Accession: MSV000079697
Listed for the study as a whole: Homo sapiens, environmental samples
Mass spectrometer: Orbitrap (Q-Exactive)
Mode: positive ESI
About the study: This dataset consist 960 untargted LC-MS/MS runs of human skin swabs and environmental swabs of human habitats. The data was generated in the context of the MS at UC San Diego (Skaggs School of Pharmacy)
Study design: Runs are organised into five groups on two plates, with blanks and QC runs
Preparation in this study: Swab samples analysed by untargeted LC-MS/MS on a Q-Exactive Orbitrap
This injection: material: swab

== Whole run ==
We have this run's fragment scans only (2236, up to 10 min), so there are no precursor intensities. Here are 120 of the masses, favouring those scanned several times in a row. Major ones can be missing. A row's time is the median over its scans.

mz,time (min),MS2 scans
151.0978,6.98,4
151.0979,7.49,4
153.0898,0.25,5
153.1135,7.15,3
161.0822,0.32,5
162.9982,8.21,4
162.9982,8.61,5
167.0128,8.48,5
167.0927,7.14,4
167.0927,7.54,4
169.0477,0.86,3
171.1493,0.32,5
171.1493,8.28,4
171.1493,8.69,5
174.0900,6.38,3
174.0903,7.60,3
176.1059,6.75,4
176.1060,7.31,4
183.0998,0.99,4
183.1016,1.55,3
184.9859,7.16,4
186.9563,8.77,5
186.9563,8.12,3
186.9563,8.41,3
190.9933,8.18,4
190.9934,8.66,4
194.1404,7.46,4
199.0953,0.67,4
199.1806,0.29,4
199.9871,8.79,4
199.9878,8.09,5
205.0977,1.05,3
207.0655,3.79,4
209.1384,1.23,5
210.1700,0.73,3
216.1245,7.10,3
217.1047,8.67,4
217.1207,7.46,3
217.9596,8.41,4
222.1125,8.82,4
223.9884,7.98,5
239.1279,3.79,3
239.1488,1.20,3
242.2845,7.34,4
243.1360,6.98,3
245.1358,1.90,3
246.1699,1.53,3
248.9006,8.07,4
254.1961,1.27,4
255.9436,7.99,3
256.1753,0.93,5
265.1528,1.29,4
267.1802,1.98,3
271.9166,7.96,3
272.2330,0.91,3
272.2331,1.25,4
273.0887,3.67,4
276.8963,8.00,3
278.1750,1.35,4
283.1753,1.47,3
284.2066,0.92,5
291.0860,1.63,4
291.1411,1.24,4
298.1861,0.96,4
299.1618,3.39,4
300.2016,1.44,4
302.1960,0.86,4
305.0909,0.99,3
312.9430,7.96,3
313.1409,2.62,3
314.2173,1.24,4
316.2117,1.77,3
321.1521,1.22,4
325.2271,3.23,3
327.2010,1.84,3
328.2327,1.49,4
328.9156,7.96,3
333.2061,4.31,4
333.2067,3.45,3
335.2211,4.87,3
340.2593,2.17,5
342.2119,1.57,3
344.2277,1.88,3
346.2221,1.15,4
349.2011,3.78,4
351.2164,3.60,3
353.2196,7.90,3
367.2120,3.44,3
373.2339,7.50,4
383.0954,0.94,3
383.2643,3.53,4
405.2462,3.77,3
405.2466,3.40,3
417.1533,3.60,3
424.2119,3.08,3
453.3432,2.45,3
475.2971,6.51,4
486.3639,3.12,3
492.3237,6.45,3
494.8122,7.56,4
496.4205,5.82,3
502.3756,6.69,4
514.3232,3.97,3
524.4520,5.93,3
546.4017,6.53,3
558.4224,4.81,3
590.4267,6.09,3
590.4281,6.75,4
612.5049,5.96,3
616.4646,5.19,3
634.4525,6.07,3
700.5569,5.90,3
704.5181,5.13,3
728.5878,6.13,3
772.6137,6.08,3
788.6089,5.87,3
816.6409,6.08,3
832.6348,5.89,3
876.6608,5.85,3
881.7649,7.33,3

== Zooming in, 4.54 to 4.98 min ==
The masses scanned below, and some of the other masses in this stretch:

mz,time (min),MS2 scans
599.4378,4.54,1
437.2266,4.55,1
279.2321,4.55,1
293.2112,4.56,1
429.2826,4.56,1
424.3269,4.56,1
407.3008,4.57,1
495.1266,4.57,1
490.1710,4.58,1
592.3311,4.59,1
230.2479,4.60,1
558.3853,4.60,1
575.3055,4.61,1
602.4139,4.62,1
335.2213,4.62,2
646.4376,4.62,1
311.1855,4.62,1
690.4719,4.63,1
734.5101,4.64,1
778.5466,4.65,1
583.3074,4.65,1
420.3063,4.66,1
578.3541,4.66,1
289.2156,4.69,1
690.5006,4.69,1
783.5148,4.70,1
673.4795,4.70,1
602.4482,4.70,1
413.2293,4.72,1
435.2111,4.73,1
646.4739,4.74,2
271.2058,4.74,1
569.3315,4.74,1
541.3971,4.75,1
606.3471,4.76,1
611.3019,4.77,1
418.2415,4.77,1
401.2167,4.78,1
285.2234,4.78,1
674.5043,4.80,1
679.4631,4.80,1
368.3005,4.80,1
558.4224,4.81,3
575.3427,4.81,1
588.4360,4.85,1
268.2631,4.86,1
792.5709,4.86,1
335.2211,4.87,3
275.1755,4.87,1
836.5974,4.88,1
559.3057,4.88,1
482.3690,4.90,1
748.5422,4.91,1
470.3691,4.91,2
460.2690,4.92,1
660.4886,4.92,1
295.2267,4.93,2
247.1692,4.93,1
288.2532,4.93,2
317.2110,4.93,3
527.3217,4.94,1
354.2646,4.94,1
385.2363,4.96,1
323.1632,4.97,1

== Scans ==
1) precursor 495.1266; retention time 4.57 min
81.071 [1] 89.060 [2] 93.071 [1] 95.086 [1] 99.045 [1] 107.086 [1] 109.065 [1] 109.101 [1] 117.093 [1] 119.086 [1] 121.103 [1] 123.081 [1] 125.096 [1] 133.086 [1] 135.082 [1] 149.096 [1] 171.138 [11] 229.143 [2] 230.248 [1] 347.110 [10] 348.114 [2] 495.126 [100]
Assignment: Composition C24H24NaO10+; not identified further. This ion alone may not settle the call.

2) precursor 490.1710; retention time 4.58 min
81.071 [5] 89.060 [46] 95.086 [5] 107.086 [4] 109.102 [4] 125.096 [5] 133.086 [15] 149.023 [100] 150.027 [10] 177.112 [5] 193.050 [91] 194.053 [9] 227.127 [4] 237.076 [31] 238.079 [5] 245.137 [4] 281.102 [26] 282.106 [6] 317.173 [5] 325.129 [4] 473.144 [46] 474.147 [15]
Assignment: Ion C24H28NO10+, likely [M+NH4]+ of C24H24O10; structure open. Likely class: Carboxylic acids and derivatives.
Peaks:
- 81.071: C6H9+
- 89.060: C4H9O2+
- 95.086: C7H11+
- 107.086: C8H11+
- 109.102: C8H13+
- 125.096: C8H13O+
- 149.023: C8H5O3+
- 177.112: C8H17O4+
- 193.050: C10H9O4+
- 227.127: C12H19O4+
- 237.076: C12H13O5+
- 281.102: C14H17O6+
- 473.144: C24H25O10+ (NH3 lost)

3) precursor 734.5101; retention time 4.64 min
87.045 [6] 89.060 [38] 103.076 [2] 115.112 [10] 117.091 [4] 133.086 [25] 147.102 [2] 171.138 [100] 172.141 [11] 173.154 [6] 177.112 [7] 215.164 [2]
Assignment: Fragments with one fitting formula: 173.154 C10H21O2+, 115.112 C7H15O+, 89.060 C4H9O2+, 87.045 C4H7O2+. No formula scored well. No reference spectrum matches.

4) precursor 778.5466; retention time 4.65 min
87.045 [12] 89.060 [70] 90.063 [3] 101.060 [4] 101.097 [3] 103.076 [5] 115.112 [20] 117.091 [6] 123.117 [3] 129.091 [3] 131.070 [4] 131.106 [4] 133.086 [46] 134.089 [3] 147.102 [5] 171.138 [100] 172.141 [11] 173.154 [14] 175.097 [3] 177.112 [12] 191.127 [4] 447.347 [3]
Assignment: Fragments with one fitting formula: 173.154 C10H21O2+, 117.091 C6H13O2+, 115.112 C7H15O+, 89.060 C4H9O2+, 87.045 C4H7O2+. No formula scored well. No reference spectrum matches.

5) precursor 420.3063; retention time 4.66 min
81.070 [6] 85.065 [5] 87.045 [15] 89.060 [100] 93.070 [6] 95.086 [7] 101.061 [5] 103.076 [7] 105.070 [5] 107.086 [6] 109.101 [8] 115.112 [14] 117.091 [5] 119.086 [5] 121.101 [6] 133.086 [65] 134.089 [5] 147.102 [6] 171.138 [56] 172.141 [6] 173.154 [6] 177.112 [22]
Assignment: Fragments with one fitting formula: 173.154 C10H21O2+, 147.102 C7H15O3+, 121.101 C9H13+, 117.091 C6H13O2+, 115.112 C7H15O+, 109.101 C8H13+, 107.086 C8H11+, 105.070 C8H9+, 103.076 C5H11O2+, 95.086 C7H11+, 93.070 C7H9+, 89.060 C4H9O2+, 87.045 C4H7O2+, 85.065 C5H9O+, 81.070 C6H9+. Formula candidates: C20H42N3O6+ 0.36. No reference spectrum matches.

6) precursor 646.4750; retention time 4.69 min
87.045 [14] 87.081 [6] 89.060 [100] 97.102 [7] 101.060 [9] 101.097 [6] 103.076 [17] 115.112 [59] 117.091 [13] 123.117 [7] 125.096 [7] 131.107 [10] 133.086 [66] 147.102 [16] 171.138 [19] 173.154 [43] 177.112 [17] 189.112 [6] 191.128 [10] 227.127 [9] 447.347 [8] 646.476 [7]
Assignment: Fragments with one fitting formula: 147.102 C7H15O3+, 131.107 C7H15O2+, 125.096 C8H13O+, 123.117 C9H15+, 117.091 C6H13O2+, 115.112 C7H15O+, 103.076 C5H11O2+, 101.097 C6H13O+, 101.060 C5H9O2+, 97.102 C7H13+, 89.060 C4H9O2+, 87.081 C5H11O+, 87.045 C4H7O2+. No formula scored well. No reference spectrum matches. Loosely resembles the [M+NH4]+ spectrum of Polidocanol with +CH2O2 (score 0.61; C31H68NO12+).

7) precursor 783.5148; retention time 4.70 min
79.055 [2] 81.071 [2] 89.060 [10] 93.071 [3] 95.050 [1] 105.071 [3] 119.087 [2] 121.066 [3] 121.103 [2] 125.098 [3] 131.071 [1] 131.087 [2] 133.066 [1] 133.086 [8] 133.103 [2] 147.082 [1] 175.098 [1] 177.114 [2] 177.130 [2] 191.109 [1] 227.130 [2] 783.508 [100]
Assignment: Fragments with one fitting formula: 89.060 C4H9O2+. No formula scored well. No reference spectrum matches.

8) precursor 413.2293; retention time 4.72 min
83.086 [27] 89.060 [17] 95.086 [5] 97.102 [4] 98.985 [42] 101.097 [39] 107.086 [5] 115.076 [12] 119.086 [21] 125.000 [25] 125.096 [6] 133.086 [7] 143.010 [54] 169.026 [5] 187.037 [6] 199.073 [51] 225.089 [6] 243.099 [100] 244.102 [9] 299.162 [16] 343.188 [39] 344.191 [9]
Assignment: Ion C18H38O8P+, likely [M+H]+ of C18H37O8P; structure open. Likely class: Organic phosphoric acids and derivatives.
Peaks:
- 83.086: C6H11+
- 89.060: C4H9O2+
- 95.086: C7H11+
- 97.102: C7H13+
- 98.985: H4O4P+
- 101.097: C6H13O+
- 107.086: C8H11+
- 115.076: C6H11O2+
- 119.086: C9H11+
- 125.000: C2H6O4P+
- 125.096: C8H13O+
- 143.010: C2H8O5P+
- 169.026: C4H10O5P+
- 187.037: C4H12O6P+
- 199.073: C6H16O5P+
- 225.089: C8H18O5P+
- 243.099: C8H20O6P+
- 299.162: C12H28O6P+
- 343.188: C14H32O7P+ (C4H6O lost)

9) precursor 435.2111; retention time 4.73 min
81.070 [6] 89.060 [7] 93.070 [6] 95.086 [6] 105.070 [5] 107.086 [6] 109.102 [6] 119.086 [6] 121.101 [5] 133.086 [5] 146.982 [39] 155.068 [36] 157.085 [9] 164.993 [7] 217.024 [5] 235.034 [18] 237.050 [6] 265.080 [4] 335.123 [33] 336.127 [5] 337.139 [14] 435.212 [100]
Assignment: Comes out with scan 8, and together they fit one molecule, C18H37O8P, as [M+H]+ there and [M+Na]+ here. The ion is then C18H37NaO8P+.
Structure candidates for C18H37O8P [M+Na]+, most likely first:
- bis(2-butoxyethyl) 2-(4-oxobutoxy)ethyl phosphate, CCCCOCCOP(=O)(OCCOCCCC)OCCOCCCC=O (43%)
- other (57%)
Peaks:
- 81.070: C6H9+
- 89.060: C4H9O2+
- 93.070: C7H9+
- 95.086: C7H11+
- 105.070: C8H9+
- 107.086: C8H11+
- 109.102: C8H13+
- 119.086: C9H11+
- 121.101: C9H13+
- 146.982: C2H5NaO4P+
- 155.068: C6H12NaO3+
- 157.085: C8H13O3+
- 164.993: C2H7NaO5P+
- 217.024: C6H11NaO5P+
- 235.034: C6H13NaO6P+
- 237.050: C6H15NaO6P+
- 265.080: C8H19NaO6P+
- 335.123: C12H25NaO7P+
- 337.139: C12H27NaO7P+ (C6H10O lost)
- 435.212: C18H37NaO8P+ precursor

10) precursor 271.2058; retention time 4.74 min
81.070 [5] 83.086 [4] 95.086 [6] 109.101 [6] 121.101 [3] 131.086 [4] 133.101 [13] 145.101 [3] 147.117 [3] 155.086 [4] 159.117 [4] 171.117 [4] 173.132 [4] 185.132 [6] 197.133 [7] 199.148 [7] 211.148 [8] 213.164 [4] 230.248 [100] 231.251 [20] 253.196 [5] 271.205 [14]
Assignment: Composition C19H27O+; not identified further. Some main peaks are unassigned, so the spectrum may be mixed.

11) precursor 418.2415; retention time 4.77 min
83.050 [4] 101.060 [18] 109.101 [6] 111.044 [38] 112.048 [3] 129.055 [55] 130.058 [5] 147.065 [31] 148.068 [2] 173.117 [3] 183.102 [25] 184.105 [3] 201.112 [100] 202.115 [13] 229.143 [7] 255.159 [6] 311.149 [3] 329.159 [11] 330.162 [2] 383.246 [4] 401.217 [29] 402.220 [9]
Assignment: Formula C20H32O8, ion [M+NH4]+. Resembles (AA-BD)2 cylic (O=C1CCCCC(=O)OCCCCOC(=O)CCCCC(=O)OCCCCO1) but not peak for peak; possibly an isomer.
Peaks:
- 83.050: C5H7O+
- 101.060: C5H9O2+
- 111.044: C6H7O2+
- 129.055: C6H9O3+
- 147.065: C6H11O4+
- 183.102: C10H15O3+
- 201.112: C10H17O4+
- 255.159: C14H23O4+
- 401.217: C20H33O8+ (NH3 lost)

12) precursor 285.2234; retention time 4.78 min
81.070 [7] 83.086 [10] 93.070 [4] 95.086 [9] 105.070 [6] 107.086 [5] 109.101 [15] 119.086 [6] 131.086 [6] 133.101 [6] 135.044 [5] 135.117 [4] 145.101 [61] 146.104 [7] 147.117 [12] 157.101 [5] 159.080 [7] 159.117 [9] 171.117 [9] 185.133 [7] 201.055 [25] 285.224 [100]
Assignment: Fragments with one fitting formula: 135.117 C10H15+, 109.101 C8H13+, 107.086 C8H11+, 105.070 C8H9+, 95.086 C7H11+, 93.070 C7H9+, 83.086 C6H11+, 81.070 C6H9+. No formula scored well. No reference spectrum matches.

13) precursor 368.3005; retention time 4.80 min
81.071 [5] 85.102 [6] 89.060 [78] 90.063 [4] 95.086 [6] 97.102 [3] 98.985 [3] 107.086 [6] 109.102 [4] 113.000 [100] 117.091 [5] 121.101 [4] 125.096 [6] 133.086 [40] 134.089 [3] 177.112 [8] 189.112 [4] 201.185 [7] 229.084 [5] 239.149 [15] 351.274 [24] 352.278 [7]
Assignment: Ion C18H42NO6+, likely [M+NH4]+ of C18H38O6; structure open. Likely class: Organooxygen compounds.
Structure candidates for C18H38O6 [M+NH4]+, most likely first:
- 3,6,9,12,15-Pentaoxatricosan-1-ol, CCCCCCCCOCCOCCOCCOCCOCCO (36%)
- other (64%)
Peaks:
- 81.071: C6H9+
- 85.102: C6H13+
- 89.060: C4H9O2+
- 95.086: C7H11+
- 107.086: C8H11+
- 109.102: C8H13+
- 117.091: C6H13O2+
- 125.096: C8H13O+
- 177.112: C8H17O4+
- 189.112: C9H17O4+
- 201.185: C12H25O2+
- 239.149: C10H23O6+
- 351.274: C18H39O6+ (NH3 lost)

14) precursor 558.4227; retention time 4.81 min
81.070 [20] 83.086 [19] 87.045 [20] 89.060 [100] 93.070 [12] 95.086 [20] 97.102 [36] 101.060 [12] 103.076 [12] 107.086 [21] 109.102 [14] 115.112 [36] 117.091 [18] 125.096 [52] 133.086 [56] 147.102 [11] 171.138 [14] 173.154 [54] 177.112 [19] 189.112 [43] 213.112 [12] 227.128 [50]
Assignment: Ion C27H60NO10+, likely [M+NH4]+ of C27H56O10; structure open. Likely class: Organooxygen compounds. This scan alone may not settle the call.
Peaks:
- 81.070: C6H9+
- 83.086: C6H11+
- 87.045: C4H7O2+
- 89.060: C4H9O2+
- 93.070: C7H9+
- 95.086: C7H11+
- 97.102: C7H13+
- 101.060: C5H9O2+
- 103.076: C5H11O2+
- 107.086: C8H11+
- 109.102: C8H13+
- 115.112: C7H15O+
- 117.091: C6H13O2+
- 125.096: C8H13O+
- 147.102: C7H15O3+
- 171.138: C10H19O2+
- 173.154: C10H21O2+
- 177.112: C8H17O4+
- 189.112: C9H17O4+
- 213.112: C11H17O4+
- 227.128: C12H19O4+

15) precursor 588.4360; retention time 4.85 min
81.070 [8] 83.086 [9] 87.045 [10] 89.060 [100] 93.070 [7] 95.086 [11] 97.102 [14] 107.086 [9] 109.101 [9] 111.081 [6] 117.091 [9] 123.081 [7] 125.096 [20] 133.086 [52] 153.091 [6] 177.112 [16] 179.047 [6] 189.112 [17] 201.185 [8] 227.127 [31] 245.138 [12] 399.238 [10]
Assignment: Fragments with one fitting formula: 125.096 C8H13O+, 123.081 C8H11O+, 117.091 C6H13O2+, 111.081 C7H11O+, 109.101 C8H13+, 107.086 C8H11+, 97.102 C7H13+, 95.086 C7H11+, 93.070 C7H9+, 89.060 C4H9O2+, 87.045 C4H7O2+, 83.086 C6H11+, 81.070 C6H9+. No formula scored well. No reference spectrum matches.

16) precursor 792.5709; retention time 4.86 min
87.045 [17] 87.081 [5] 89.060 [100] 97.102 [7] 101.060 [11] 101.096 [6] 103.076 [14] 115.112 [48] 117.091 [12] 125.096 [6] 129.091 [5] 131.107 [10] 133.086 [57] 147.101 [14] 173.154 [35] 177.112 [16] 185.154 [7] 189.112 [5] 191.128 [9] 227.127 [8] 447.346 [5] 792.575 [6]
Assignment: Fragments with one fitting formula: 147.101 C7H15O3+, 131.107 C7H15O2+, 125.096 C8H13O+, 117.091 C6H13O2+, 115.112 C7H15O+, 103.076 C5H11O2+, 101.096 C6H13O+, 101.060 C5H9O2+, 97.102 C7H13+, 89.060 C4H9O2+, 87.081 C5H11O+, 87.045 C4H7O2+. No formula scored well. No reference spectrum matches.

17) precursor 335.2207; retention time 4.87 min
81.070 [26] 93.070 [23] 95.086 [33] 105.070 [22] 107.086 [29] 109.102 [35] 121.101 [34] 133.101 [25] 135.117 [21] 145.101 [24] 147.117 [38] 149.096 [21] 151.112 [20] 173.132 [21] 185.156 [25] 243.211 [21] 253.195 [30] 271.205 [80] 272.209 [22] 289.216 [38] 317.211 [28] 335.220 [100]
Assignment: [M+H]+ of C20H30O4; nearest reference C=CC1(C)CC(O)C2(CCC3C(C)(C(=O)O)CCCC3(C)C2=O)C1, or a close isomer. Compound class: Organic oxygen compounds / Organooxygen compounds.
Peaks:
- 105.070: C8H9+
- 107.086: C8H11+
- 109.102: C8H13+
- 121.101: C9H13+
- 135.117: C10H15+
- 145.101: C11H13+
- 147.117: C11H15+
- 151.112: C10H15O+
- 173.132: C13H17+
- 243.211: C18H27+ (C2H4O4 lost)
- 253.195: C19H25+
- 271.205: C19H27O+ (CH2O2 + H2O lost)
- 289.216: C19H29O2+ (CH2O2 lost)
- 317.211: C20H29O3+ (H2O lost)
- 335.220: C20H31O4+ precursor

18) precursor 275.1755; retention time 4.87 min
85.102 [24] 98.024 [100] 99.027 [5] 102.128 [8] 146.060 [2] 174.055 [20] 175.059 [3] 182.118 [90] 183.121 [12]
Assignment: Ion C16H23N2O2+, likely [M+H]+ of C16H22N2O2; structure open.
Peaks:
- 85.102: C6H13+
- 98.024: C4H4NO2+
- 102.128: C6H16N+
- 174.055: C10H8NO2+
- 182.118: C10H16NO2+ (C6H7N lost)

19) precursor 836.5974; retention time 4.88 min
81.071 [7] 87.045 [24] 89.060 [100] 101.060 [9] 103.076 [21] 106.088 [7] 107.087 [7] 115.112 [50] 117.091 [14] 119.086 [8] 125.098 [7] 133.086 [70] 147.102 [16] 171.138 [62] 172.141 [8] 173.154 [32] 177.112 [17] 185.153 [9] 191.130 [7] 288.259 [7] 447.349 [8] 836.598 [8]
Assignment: Tentative composition C46H82N3O10+. This ion alone may not settle the call.
Peaks:
- 87.045: C4H7O2+
- 101.060: C5H9O2+
- 103.076: C5H11O2+
- 115.112: C7H15O+
- 117.091: C6H13O2+
- 119.086: C9H11+
- 147.102: C7H15O3+
- 171.138: C10H19O2+
- 173.154: C10H21O2+
- 185.153: C11H21O2+
- 447.349: C28H47O4+
- 836.598: C46H82N3O10+ precursor

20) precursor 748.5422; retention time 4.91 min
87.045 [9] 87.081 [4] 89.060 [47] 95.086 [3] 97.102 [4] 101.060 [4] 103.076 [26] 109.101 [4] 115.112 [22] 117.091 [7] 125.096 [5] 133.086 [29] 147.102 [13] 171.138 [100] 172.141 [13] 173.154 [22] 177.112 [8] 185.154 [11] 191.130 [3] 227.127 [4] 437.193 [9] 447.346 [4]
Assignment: Fragments with one fitting formula: 173.154 C10H21O2+, 147.102 C7H15O3+, 117.091 C6H13O2+, 115.112 C7H15O+, 103.076 C5H11O2+, 89.060 C4H9O2+, 87.045 C4H7O2+. No formula scored well. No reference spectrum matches.

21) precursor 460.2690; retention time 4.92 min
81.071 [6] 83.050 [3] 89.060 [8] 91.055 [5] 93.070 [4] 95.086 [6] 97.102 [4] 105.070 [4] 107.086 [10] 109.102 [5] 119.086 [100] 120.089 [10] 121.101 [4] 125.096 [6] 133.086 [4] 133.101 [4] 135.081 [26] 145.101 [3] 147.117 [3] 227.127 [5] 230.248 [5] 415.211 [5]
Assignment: Tentative composition C25H35N5NaO2+. This scan alone may not settle the call.
Peaks:
- 81.071: C6H9+
- 91.055: C7H7+
- 93.070: C7H9+
- 95.086: C7H11+
- 97.102: C7H13+
- 107.086: C8H11+
- 109.102: C8H13+
- 119.086: C9H11+
- 121.101: C9H13+
- 125.096: C8H13O+
- 135.081: C9H11O+
- 227.127: C11H16N4Na+
- 415.211: C23H28N4NaO2+ (C2H7N lost)

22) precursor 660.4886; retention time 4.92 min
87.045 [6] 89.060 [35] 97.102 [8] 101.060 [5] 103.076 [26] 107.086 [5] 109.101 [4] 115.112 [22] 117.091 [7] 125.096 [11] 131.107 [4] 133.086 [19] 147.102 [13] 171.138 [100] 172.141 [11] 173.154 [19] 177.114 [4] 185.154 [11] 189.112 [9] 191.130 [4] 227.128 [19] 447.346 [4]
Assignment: Ion C32H70NO12+, likely [M+NH4]+ of C32H66O12; structure open. This scan alone may not settle the call.
Structure candidates for C32H66O12 [M+NH4]+, most likely first:
- CCCCCCCCCCOCCOCCOCCOCCOCCOCCOCCOCCOCCOCCOCCO (27%)
- other (73%)
Peaks:
- 87.045: C4H7O2+
- 89.060: C4H9O2+
- 97.102: C7H13+
- 101.060: C5H9O2+
- 103.076: C5H11O2+
- 107.086: C8H11+
- 109.101: C8H13+
- 115.112: C7H15O+
- 117.091: C6H13O2+
- 125.096: C8H13O+
- 147.102: C7H15O3+
- 171.138: C10H19O2+
- 173.154: C10H21O2+
- 185.154: C11H21O2+
- 189.112: C9H17O4+
- 227.128: C12H19O4+

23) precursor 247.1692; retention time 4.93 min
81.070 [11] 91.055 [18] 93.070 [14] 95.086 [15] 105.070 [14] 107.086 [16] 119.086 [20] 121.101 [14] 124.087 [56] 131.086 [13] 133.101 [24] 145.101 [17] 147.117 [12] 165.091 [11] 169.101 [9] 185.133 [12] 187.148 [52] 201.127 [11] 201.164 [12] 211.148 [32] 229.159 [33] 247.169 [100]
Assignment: Composition C16H23O2+; not identified further.
Peaks:
- 81.070: C6H9+
- 91.055: C7H7+
- 93.070: C7H9+
- 95.086: C7H11+
- 105.070: C8H9+
- 107.086: C8H11+
- 119.086: C9H11+
- 121.101: C9H13+
- 131.086: C10H11+
- 145.101: C11H13+
- 147.117: C11H15+
- 165.091: C10H13O2+ (C6H10 lost)
- 169.101: C13H13+
- 185.133: C14H17+ (C2H6O2 lost)
- 187.148: C14H19+ (C2H4O2 lost)
- 201.127: C14H17O+ (C2H6O lost)
- 201.164: C15H21+ (CH2O2 lost)
- 211.148: C16H19+ (2 H2O lost)
- 229.159: C16H21O+ (H2O lost)
- 247.169: C16H23O2+ precursor

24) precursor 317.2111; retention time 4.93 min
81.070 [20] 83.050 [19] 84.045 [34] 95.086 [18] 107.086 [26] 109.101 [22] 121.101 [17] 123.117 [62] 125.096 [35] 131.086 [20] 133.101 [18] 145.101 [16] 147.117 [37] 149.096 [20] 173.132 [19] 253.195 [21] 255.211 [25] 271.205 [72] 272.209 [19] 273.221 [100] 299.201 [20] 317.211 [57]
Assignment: Appears at about the same time as scan 17, and the two masses fit one molecule, C20H30O4, as [M+H]+ there and [M+H-H2O]+ here. The ion is then C20H29O3+.
Peaks:
- 81.070: C6H9+
- 83.050: C5H7O+
- 95.086: C7H11+
- 107.086: C8H11+
- 109.101: C8H13+
- 121.101: C9H13+
- 123.117: C9H15+
- 125.096: C8H13O+
- 131.086: C10H11+
- 145.101: C11H13+
- 147.117: C11H15+
- 149.096: C10H13O+
- 173.132: C13H17+
- 253.195: C19H25+ (CH2O2 + H2O lost)
- 255.211: C19H27+ (CH2O3 lost)
- 271.205: C19H27O+ (CH2O2 lost)
- 273.221: C19H29O+ (CO2 lost)
- 299.201: C20H27O2+ (H2O lost)
- 317.211: C20H29O3+ precursor

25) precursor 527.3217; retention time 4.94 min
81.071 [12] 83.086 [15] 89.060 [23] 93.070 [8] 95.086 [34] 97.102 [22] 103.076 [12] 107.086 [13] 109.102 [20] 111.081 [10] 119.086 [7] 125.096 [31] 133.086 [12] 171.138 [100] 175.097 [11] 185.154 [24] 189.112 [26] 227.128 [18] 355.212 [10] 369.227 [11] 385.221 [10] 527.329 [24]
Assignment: Tentative composition C28H47O9+. This ion alone may not settle the call.
Peaks:
- 81.071: C6H9+
- 83.086: C6H11+
- 89.060: C4H9O2+
- 93.070: C7H9+
- 95.086: C7H11+
- 97.102: C7H13+
- 103.076: C5H11O2+
- 107.086: C8H11+
- 109.102: C8H13+
- 111.081: C7H11O+
- 119.086: C9H11+
- 125.096: C8H13O+
- 171.138: C10H19O2+
- 175.097: C8H15O4+
- 185.154: C11H21O2+
- 189.112: C9H17O4+
- 227.128: C12H19O4+
- 355.212: C19H31O6+
- 369.227: C20H33O6+
- 385.221: C20H33O7+
- 527.329: C28H47O9+ precursor

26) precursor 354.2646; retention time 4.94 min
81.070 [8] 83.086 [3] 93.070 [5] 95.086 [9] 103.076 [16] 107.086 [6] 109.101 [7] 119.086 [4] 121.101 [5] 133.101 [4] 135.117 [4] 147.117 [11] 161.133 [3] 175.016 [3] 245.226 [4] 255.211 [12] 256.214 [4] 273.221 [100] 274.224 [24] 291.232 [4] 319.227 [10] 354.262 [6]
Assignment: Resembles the [M+NH4]+ spectrum of 1-Naphthalenepentanoic acid, decahydro-5-(methoxycarbonyl)-beta,5,8a-trimethyl-2-methylene- (C=C1CCC2C(C)(C(=O)OC)CCCC2(C)C1CCC(C)CC(=O)O, m/z 368.2795); the precursor differs by -CH2. Likely C20H32O4, observed as [M+NH4]+. The link is tentative.
Peaks:
- 81.070: C6H9+
- 83.086: C6H11+
- 93.070: C7H9+
- 95.086: C7H11+
- 107.086: C8H11+
- 109.101: C8H13+
- 119.086: C9H11+
- 121.101: C9H13+
- 135.117: C10H15+
- 147.117: C11H15+
- 161.133: C12H17+
- 245.226: C18H29+
- 255.211: C19H27+
- 273.221: C19H29O+
- 291.232: C19H31O2+ (CH5NO2 lost)
- 319.227: C20H31O3+ (H2O + NH3 lost)
- 354.262: C20H36NO4+ precursor

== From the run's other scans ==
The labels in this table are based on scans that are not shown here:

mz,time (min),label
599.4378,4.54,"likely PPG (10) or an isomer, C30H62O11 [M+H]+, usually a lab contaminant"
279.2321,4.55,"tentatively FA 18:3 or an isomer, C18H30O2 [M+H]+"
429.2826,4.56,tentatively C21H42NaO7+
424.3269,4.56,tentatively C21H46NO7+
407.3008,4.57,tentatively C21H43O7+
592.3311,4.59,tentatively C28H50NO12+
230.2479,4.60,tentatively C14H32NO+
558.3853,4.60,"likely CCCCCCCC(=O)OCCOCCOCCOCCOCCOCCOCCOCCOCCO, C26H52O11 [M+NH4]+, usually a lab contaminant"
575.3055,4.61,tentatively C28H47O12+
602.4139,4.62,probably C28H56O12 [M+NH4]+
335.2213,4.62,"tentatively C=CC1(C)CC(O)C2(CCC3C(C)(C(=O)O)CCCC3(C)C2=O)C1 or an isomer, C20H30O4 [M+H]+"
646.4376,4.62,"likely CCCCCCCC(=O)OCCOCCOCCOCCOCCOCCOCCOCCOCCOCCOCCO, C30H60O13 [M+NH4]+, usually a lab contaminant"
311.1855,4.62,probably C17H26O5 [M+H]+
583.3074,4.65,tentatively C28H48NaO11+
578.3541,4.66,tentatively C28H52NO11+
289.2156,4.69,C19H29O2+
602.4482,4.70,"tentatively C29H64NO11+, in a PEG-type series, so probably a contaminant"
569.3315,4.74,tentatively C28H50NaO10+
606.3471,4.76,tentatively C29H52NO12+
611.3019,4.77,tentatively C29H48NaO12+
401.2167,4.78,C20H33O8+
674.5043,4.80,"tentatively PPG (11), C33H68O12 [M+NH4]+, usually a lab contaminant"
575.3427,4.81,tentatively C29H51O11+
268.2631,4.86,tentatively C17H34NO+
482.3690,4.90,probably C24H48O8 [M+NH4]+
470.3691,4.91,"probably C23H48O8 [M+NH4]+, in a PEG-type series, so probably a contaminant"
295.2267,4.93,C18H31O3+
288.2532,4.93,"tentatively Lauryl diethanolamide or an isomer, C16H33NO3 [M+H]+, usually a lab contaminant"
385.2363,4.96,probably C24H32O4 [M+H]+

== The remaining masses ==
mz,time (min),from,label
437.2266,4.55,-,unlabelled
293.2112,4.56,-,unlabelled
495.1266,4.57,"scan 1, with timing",probably [M+Na]+ of the molecule that gives 490.1710 (C24H24O10)
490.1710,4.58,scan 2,probably C24H24O10 [M+NH4]+
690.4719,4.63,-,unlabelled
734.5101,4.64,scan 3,unlabelled
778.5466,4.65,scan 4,unlabelled
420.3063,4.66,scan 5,unlabelled
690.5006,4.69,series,"probably a PEG-type polymer or detergent, in a series 44.026 Da apart in neutral mass"
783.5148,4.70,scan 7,unlabelled
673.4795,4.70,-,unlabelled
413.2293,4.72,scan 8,probably C18H37O8P [M+H]+
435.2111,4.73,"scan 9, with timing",probably [M+Na]+ of the molecule that gives 413.2293 (C18H37O8P)
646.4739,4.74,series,"probably a PEG-type polymer or detergent, in a series 44.026 Da apart in neutral mass"
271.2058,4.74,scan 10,probably C19H27O+ (the spectrum may be mixed)
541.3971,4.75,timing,"probably [M+H]+ of the molecule that gives 558.4224 (C27H56O10), in a PEG-type series, so probably a contaminant"
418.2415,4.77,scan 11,"tentatively (AA-BD)2 cylic or an isomer, C20H32O8 [M+NH4]+, usually a lab contaminant"
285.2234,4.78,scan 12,unlabelled
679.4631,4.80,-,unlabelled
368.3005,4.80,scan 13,"probably C18H38O6 [M+NH4]+, in a PEG-type series, so probably a contaminant"
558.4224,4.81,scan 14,"probably C27H56O10 [M+NH4]+, in a PEG-type series, so probably a contaminant"
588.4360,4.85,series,"probably a PEG-type polymer or detergent, in a series 44.026 Da apart in neutral mass"
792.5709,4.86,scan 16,unlabelled
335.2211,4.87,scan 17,"tentatively C=CC1(C)CC(O)C2(CCC3C(C)(C(=O)O)CCCC3(C)C2=O)C1 or an isomer, C20H30O4 [M+H]+"
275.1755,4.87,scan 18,probably C16H22N2O2 [M+H]+
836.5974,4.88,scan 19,tentatively C46H82N3O10+
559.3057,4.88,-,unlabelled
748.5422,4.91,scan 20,unlabelled
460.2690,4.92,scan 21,tentatively C25H35N5NaO2+
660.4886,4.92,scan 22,"probably C32H66O12 [M+NH4]+, in a PEG-type series, so probably a contaminant"
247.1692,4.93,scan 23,C16H23O2+
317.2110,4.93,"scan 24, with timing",probably [M+H-H2O]+ of the molecule that gives 335.2211 (C20H30O4)
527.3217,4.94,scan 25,tentatively C28H47O9+
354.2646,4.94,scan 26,probably C20H32O4 [M+NH4]+
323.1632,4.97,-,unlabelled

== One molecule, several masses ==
- At 4.58 min, 2 masses probably come from one molecule, C24H24O10: 490.1710 [M+NH4]+ and 495.1266 [M+Na]+.
- At 4.72 min, 2 masses probably come from one molecule, C18H37O8P: 413.2293 [M+H]+ and 435.2111 [M+Na]+.
- At 4.81 min, 2 masses probably come from one molecule, C27H56O10, in a PEG-type series, so probably a contaminant: 558.4224 [M+NH4]+ and 541.3971 [M+H]+.
- At 4.87 min, 2 masses probably come from one molecule, tentatively C=CC1(C)CC(O)C2(CCC3C(C)(C(=O)O)CCCC3(C)C2=O)C1 or an isomer (C20H30O4): 335.2211 [M+H]+ and 317.2110 [M+H-H2O]+.